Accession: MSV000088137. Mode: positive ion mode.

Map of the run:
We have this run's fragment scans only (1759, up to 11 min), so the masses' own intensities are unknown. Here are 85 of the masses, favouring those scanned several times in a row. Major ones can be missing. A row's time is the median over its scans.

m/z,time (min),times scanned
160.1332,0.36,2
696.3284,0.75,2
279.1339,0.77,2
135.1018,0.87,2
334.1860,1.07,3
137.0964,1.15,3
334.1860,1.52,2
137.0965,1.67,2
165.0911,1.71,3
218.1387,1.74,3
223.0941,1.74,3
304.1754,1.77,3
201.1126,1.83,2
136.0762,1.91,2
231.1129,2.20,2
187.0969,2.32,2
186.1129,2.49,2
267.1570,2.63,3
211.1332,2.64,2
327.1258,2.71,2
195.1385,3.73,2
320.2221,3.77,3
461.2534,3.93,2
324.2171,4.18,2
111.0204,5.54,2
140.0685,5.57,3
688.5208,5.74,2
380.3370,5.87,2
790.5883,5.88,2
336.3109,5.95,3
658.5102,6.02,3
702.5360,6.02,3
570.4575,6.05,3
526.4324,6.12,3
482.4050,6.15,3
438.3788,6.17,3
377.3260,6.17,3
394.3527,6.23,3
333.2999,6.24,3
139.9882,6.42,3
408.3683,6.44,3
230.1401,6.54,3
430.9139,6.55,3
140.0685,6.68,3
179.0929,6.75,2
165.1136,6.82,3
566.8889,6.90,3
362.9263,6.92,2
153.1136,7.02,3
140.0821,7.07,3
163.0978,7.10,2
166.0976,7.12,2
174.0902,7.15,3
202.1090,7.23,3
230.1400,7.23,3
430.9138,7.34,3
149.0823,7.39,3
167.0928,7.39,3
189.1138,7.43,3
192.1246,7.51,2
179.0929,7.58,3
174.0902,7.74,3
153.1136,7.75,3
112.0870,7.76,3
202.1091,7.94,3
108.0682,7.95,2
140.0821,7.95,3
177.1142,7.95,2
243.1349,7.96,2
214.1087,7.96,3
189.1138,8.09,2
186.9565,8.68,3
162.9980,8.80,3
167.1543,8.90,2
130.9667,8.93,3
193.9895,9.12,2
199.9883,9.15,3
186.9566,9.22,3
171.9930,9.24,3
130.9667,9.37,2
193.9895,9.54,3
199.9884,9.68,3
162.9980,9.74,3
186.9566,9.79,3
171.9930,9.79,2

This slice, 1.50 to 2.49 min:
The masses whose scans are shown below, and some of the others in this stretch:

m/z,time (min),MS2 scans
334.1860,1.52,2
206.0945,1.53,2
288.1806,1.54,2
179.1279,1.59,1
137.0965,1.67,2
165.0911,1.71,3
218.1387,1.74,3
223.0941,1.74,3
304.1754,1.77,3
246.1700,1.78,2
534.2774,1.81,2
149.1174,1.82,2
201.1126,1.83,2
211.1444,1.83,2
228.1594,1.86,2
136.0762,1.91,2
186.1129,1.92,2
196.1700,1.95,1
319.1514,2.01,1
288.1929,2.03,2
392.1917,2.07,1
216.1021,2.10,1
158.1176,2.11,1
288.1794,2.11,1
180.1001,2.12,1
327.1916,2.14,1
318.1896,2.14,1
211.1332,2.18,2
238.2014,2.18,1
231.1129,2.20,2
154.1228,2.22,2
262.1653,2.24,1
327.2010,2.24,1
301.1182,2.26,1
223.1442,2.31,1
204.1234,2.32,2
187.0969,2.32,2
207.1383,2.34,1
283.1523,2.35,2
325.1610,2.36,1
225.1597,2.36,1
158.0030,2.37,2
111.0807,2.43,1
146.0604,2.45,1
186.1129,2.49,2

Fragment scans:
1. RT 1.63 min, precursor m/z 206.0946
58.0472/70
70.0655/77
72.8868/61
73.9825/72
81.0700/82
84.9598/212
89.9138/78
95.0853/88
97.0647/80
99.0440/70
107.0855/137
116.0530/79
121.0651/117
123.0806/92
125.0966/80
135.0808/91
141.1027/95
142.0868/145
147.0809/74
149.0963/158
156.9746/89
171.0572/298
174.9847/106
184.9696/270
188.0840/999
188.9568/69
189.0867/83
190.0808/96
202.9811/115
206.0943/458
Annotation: Tentative composition C9H17ClNO2+. This scan alone may not settle the call.
Peak formulas, by exact mass:
  70.0655 = C4H8N+
  81.0700 = C6H9+
  95.0853 = C7H11+
  97.0647 = C6H9O+
  99.0440 = C5H7O2+
  107.0855 = C8H11+
  123.0806 = C8H11O+
  125.0966 = C8H13O+ loss of CH4ClNO
  142.0868 = C7H12NO2+ loss of C2H5Cl
  171.0572 = C9H12ClO+ loss of H2O + NH3
  188.0840 = C9H15ClNO+ loss of H2O
  206.0943 = C9H17ClNO2+ precursor

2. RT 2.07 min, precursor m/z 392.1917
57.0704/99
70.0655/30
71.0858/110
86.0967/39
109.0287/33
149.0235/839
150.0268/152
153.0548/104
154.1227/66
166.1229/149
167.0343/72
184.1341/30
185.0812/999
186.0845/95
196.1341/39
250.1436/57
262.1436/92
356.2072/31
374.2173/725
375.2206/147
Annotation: Tentative composition C17H30NO9+.
Peak formulas, by exact mass:
  57.0704 = C4H9+
  71.0858 = C5H11+
  149.0235 = C8H5O3+
  153.0548 = C8H9O3+
  154.1227 = C9H16NO+
  166.1229 = C10H16NO+
  167.0343 = C8H7O4+
  185.0812 = C9H13O4+
  250.1436 = C14H20NO3+
  262.1436 = C15H20NO3+

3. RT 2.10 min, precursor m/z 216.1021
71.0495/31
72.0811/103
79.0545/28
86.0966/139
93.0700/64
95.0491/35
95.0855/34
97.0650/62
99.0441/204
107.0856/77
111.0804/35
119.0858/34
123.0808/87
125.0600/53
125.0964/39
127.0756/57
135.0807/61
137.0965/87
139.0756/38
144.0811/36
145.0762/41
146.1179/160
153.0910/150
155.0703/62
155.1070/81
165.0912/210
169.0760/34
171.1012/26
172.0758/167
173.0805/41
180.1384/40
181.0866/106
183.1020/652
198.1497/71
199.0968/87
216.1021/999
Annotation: Tentative composition C13H14NO2+.

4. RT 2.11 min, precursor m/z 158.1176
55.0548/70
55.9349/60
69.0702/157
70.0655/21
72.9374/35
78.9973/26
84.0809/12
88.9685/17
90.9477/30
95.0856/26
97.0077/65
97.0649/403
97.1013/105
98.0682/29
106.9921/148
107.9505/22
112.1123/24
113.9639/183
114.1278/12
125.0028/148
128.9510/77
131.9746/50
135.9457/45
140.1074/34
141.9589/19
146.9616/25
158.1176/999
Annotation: Composition C8H16NO2+; not identified further.

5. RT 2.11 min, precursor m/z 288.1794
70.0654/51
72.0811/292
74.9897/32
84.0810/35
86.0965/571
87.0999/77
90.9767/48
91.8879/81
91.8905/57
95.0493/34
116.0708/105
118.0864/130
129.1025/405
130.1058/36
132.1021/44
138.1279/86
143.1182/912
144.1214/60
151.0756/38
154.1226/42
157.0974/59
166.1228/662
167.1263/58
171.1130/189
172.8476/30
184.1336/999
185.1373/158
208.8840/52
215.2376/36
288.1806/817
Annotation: Low-mass fragments fit 166.1228 C10H16NO+, 143.1182 C7H15N2O+, 138.1279 C9H16N+, 129.1025 C6H13N2O+, 118.0864 C5H12NO2+, 116.0708 C5H10NO2+, 86.0965 C5H12N+, 72.0811 C4H10N+, 70.0654 C4H8N+. Formula: undetermined. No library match.

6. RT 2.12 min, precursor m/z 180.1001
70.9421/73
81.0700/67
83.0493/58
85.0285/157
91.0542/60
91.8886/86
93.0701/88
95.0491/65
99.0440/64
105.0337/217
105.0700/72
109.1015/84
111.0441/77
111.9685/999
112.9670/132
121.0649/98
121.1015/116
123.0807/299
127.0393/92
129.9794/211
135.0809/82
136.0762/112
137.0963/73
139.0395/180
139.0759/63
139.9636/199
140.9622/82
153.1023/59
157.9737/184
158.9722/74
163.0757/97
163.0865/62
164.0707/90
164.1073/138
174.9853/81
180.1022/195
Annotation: Composition C8H15NNaO2+; not identified further. Another ion of the same compound would help confirm this. Much of the strong signal is not assigned to this ion.

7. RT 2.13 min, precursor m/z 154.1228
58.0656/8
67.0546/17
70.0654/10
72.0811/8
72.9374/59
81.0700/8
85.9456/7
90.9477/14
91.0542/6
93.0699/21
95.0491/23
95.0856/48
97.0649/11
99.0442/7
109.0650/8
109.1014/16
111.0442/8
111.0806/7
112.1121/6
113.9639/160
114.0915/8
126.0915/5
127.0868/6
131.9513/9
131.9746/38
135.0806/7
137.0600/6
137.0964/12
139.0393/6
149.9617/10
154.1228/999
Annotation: Tentative composition C9H16NO+. This scan alone may not settle the call.

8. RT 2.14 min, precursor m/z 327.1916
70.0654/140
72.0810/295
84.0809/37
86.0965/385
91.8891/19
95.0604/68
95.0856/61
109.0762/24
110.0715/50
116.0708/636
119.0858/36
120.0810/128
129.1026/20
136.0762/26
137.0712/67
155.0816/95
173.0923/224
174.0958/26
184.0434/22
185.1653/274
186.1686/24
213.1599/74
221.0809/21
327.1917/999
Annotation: Ion C16H27N2O5+, likely [M+H]+ of C16H26N2O5; structure open. Likely class: Carboxylic acids and derivatives. This scan alone may not settle the call.
Peak formulas, by exact mass:
  70.0654 = C4H8N+
  72.0810 = C4H10N+
  84.0809 = C5H10N+
  86.0965 = C5H12N+
  95.0604 = C5H7N2+
  95.0856 = C7H11+
  116.0708 = C5H10NO2+
  119.0858 = C9H11+
  120.0810 = C8H10N+
  136.0762 = C8H10NO+
  137.0712 = C7H9N2O+
  155.0816 = C7H11N2O2+
  173.0923 = C7H13N2O3+
  185.1653 = C10H21N2O+
  213.1599 = C11H21N2O2+
  327.1917 = C16H27N2O5+ precursor

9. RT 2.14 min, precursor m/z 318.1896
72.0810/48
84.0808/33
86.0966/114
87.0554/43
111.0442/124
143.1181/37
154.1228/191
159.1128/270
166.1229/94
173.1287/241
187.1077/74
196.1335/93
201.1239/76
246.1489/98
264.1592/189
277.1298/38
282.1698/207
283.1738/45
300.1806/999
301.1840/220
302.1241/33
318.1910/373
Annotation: Losses from the precursor: 2 H2O to 282.1698, 3 H2O to 264.1592. Low-mass fragments fit 173.1287 C8H17N2O2+, 166.1229 C10H16NO+, 159.1128 C7H15N2O2+, 154.1228 C9H16NO+, 111.0442 C6H7O2+, 86.0966 C5H12N+. Formula: undetermined. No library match.

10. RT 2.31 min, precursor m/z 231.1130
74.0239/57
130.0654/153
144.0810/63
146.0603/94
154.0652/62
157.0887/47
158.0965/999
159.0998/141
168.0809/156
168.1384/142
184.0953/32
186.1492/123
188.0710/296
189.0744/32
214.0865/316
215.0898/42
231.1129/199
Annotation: [M+H]+ of Tetrahydroharman-3-carboxylic acid (C13H14N2O2); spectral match. CC1NC(C(=O)O)Cc2c1[nH]c1ccccc21. Compound class: Alkaloids and derivatives > Harmala alkaloids.
Peak formulas, by exact mass:
  74.0239 = C2H4NO2+
  130.0654 = C9H8N+ indolylmethyl (quinolinium)
  144.0810 = C10H10N+ loss of C3H5NO2
  146.0603 = C9H8NO+ loss of C4H7NO
  154.0652 = C11H8N+ loss of C2H7NO2
  158.0965 = C11H12N+ loss of C2H3NO2
  168.0809 = C12H10N+ loss of CH5NO2
  188.0710 = C11H10NO2+ loss of C2H5N
  214.0865 = C13H12NO2+ loss of NH3
  231.1129 = C13H15N2O2+ precursor

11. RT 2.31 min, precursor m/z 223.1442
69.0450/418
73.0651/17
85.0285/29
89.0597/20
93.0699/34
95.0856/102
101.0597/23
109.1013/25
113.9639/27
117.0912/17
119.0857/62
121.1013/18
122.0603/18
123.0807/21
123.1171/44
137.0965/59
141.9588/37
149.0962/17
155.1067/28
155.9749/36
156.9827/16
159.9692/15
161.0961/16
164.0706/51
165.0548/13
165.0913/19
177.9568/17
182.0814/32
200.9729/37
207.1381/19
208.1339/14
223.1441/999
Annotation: Composition C12H19N2O2+; not identified further.
Peak formulas, by exact mass:
  69.0450 = C3H5N2+
  73.0651 = C4H9O+
  85.0285 = C4H5O2+
  93.0699 = C7H9+
  95.0856 = C7H11+
  101.0597 = C5H9O2+
  109.1013 = C8H13+
  117.0912 = C6H13O2+
  119.0857 = C9H11+
  121.1013 = C9H13+
  122.0603 = C7H8NO+
  123.0807 = C8H11O+
  123.1171 = C9H15+
  137.0965 = C9H13O+ loss of C3H6N2O
  149.0962 = C10H13O+ loss of C2H6N2O
  155.1067 = C9H15O2+ loss of C3H4N2
  164.0706 = C9H10NO2+ loss of C3H9N
  165.0913 = C10H13O2+ loss of C2H6N2
  223.1441 = C12H19N2O2+ precursor

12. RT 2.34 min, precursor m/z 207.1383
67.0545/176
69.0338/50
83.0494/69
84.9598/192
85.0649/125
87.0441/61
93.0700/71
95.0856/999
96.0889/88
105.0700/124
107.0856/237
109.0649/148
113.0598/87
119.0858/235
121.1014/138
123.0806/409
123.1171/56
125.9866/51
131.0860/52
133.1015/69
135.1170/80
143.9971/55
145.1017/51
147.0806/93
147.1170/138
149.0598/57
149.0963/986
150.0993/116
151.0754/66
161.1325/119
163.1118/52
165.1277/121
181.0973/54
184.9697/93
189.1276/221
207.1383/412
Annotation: Composition C13H19O2+; not identified further.
Peak formulas, by exact mass:
  67.0545 = C5H7+
  69.0338 = C4H5O+
  83.0494 = C5H7O+
  85.0649 = C5H9O+
  87.0441 = C4H7O2+
  93.0700 = C7H9+
  95.0856 = C7H11+
  105.0700 = C8H9+
  107.0856 = C8H11+
  109.0649 = C7H9O+ loss of C6H10O
  113.0598 = C6H9O2+ loss of C7H10
  119.0858 = C9H11+ loss of C4H8O2
  121.1014 = C9H13+ loss of C4H6O2
  123.0806 = C8H11O+ loss of C5H8O
  123.1171 = C9H15+ loss of C4H4O2
  131.0860 = C10H11+ loss of C3H8O2
  133.1015 = C10H13+ loss of C3H6O2
  135.1170 = C10H15+ loss of C3H4O2
  145.1017 = C11H13+ loss of C2H6O2
  147.0806 = C10H11O+ loss of C3H8O
  147.1170 = C11H15+ loss of C2H4O2
  149.0598 = C9H9O2+ loss of C4H10
  149.0963 = C10H13O+ loss of C3H6O
  151.0754 = C9H11O2+ loss of C4H8
  161.1325 = C12H17+ loss of CH2O2
  163.1118 = C11H15O+ loss of C2H4O
  165.1277 = C11H17O+ loss of C2H2O
  189.1276 = C13H17O+ loss of H2O
  207.1383 = C13H19O2+ precursor

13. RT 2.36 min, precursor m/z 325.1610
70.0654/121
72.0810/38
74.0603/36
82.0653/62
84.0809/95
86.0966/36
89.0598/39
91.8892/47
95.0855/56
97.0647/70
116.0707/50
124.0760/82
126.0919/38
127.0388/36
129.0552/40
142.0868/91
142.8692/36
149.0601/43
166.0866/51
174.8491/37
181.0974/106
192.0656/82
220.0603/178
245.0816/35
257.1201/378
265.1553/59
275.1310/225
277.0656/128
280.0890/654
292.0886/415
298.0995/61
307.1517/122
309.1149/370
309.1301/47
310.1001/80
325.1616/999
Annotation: Losses from the precursor: H2O to 307.1517. Low-mass fragments fit 142.0868 C7H12NO2+, 129.0552 C6H9O3+, 127.0388 C6H7O3+, 126.0919 C7H12NO+, 124.0760 C7H10NO+, 116.0707 C5H10NO2+, 97.0647 C6H9O+, 95.0855 C7H11+, 89.0598 C4H9O2+, 86.0966 C5H12N+, 84.0809 C5H10N+, 82.0653 C5H8N+, 74.0603 C3H8NO+, 72.0810 C4H10N+, 70.0654 C4H8N+. Formula: undetermined. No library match.

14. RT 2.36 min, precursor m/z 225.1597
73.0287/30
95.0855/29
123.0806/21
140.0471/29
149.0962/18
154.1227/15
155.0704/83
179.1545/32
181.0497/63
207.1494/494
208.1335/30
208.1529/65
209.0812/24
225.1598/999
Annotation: Composition C12H21N2O2+; not identified further.
Peak formulas, by exact mass:
  73.0287 = C3H5O2+
  95.0855 = C7H11+
  123.0806 = C8H11O+
  179.1545 = C11H19N2+ loss of CH2O2
  207.1494 = C12H19N2O+ loss of H2O
  208.1335 = C12H18NO2+ loss of NH3
  225.1598 = C12H21N2O2+ precursor

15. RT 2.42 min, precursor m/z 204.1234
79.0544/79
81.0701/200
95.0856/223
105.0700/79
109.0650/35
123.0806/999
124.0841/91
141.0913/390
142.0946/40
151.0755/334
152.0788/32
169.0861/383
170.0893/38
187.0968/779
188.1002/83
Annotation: Composition C9H18NO4+; not identified further.
Peak formulas, by exact mass:
  79.0544 = C6H7+
  81.0701 = C6H9+
  95.0856 = C7H11+
  105.0700 = C8H9+
  123.0806 = C8H11O+
  141.0913 = C8H13O2+ loss of CH5NO2
  151.0755 = C9H11O2+ loss of 2 H2O + NH3
  169.0861 = C9H13O3+ loss of H2O + NH3
  187.0968 = C9H15O4+ loss of NH3

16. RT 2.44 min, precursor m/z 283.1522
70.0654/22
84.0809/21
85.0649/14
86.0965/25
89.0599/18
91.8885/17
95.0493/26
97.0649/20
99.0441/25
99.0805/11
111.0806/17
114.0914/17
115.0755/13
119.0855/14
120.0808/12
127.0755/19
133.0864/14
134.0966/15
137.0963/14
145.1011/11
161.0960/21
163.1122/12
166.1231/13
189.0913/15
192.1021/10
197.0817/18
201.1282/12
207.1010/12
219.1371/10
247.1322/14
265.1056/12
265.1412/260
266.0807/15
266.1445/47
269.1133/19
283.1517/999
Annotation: Tentative composition C13H24NaO5+. The call may need more than this one scan.
Peak formulas, by exact mass:
  85.0649 = C5H9O+
  89.0599 = C4H9O2+
  95.0493 = C6H7O+
  97.0649 = C6H9O+
  99.0441 = C5H7O2+
  99.0805 = C6H11O+
  111.0806 = C7H11O+
  115.0755 = C6H11O2+
  119.0855 = C9H11+
  127.0755 = C7H11O2+
  133.0864 = C6H13O3+
  137.0963 = C9H13O+
  145.1011 = C11H13+
  161.0960 = C11H13O+
  163.1122 = C11H15O+
  265.1412 = C13H22NaO4+ loss of H2O
  283.1517 = C13H24NaO5+ precursor

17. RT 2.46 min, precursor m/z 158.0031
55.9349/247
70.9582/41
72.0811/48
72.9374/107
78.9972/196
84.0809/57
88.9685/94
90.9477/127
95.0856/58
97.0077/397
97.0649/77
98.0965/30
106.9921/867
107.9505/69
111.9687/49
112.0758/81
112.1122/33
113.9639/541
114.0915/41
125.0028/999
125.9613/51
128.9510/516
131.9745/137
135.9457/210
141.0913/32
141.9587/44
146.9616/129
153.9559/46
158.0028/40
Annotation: Likely iron adduct ion: FeC5H10O2+. This scan alone may not settle the call.

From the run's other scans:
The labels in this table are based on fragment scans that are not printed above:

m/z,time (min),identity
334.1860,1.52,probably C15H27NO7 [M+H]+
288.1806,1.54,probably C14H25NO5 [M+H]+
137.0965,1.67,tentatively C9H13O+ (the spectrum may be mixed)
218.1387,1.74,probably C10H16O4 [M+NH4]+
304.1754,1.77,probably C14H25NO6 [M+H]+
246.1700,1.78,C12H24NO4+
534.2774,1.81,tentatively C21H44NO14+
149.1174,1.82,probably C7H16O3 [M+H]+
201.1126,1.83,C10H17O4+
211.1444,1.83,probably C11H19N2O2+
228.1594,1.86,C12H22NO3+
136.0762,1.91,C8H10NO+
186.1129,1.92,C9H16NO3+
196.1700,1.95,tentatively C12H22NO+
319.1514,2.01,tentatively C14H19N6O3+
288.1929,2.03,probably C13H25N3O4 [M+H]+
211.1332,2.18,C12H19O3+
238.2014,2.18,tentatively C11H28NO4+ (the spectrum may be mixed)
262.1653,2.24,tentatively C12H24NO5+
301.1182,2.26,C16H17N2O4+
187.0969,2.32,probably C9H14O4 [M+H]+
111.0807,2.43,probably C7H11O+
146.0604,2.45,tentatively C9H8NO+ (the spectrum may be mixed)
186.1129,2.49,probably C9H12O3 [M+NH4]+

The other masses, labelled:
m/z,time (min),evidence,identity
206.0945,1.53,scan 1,tentatively C9H17ClNO2+
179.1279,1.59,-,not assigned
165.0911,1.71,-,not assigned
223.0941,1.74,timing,probably [M+Na]+ of the molecule that gives 218.1387 (C10H16O4)
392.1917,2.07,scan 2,tentatively C17H30NO9+
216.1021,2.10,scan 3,tentatively C13H14NO2+
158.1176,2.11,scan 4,probably C8H16NO2+
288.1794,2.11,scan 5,not assigned
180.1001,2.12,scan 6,probably C8H15NNaO2+ (the spectrum may be mixed)
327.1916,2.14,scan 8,probably C16H26N2O5 [M+H]+
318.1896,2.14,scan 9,not assigned
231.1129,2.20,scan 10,"putatively Tetrahydroharman-3-carboxylic acid, C13H14N2O2 [M+H]+"
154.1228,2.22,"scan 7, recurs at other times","tentatively C9H16NO+ (perhaps background, or a peak's tail)"
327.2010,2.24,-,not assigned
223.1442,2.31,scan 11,C12H19N2O2+
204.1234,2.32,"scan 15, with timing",probably [M+NH4]+ of the molecule that gives 187.0969 (C9H14O4)
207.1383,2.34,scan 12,C13H19O2+
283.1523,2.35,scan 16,tentatively C13H24NaO5+
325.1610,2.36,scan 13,not assigned
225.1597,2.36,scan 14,C12H21N2O2+
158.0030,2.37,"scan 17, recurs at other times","probably an iron adduct ion (perhaps background, or a peak's tail)"

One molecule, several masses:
- At 1.74 min, 2 masses probably come from one molecule, C10H16O4: 218.1387 [M+NH4]+ and 223.0941 [M+Na]+.
- At 2.32 min, 2 masses probably come from one molecule, C9H14O4: 187.0969 [M+H]+ and 204.1234 [M+NH4]+.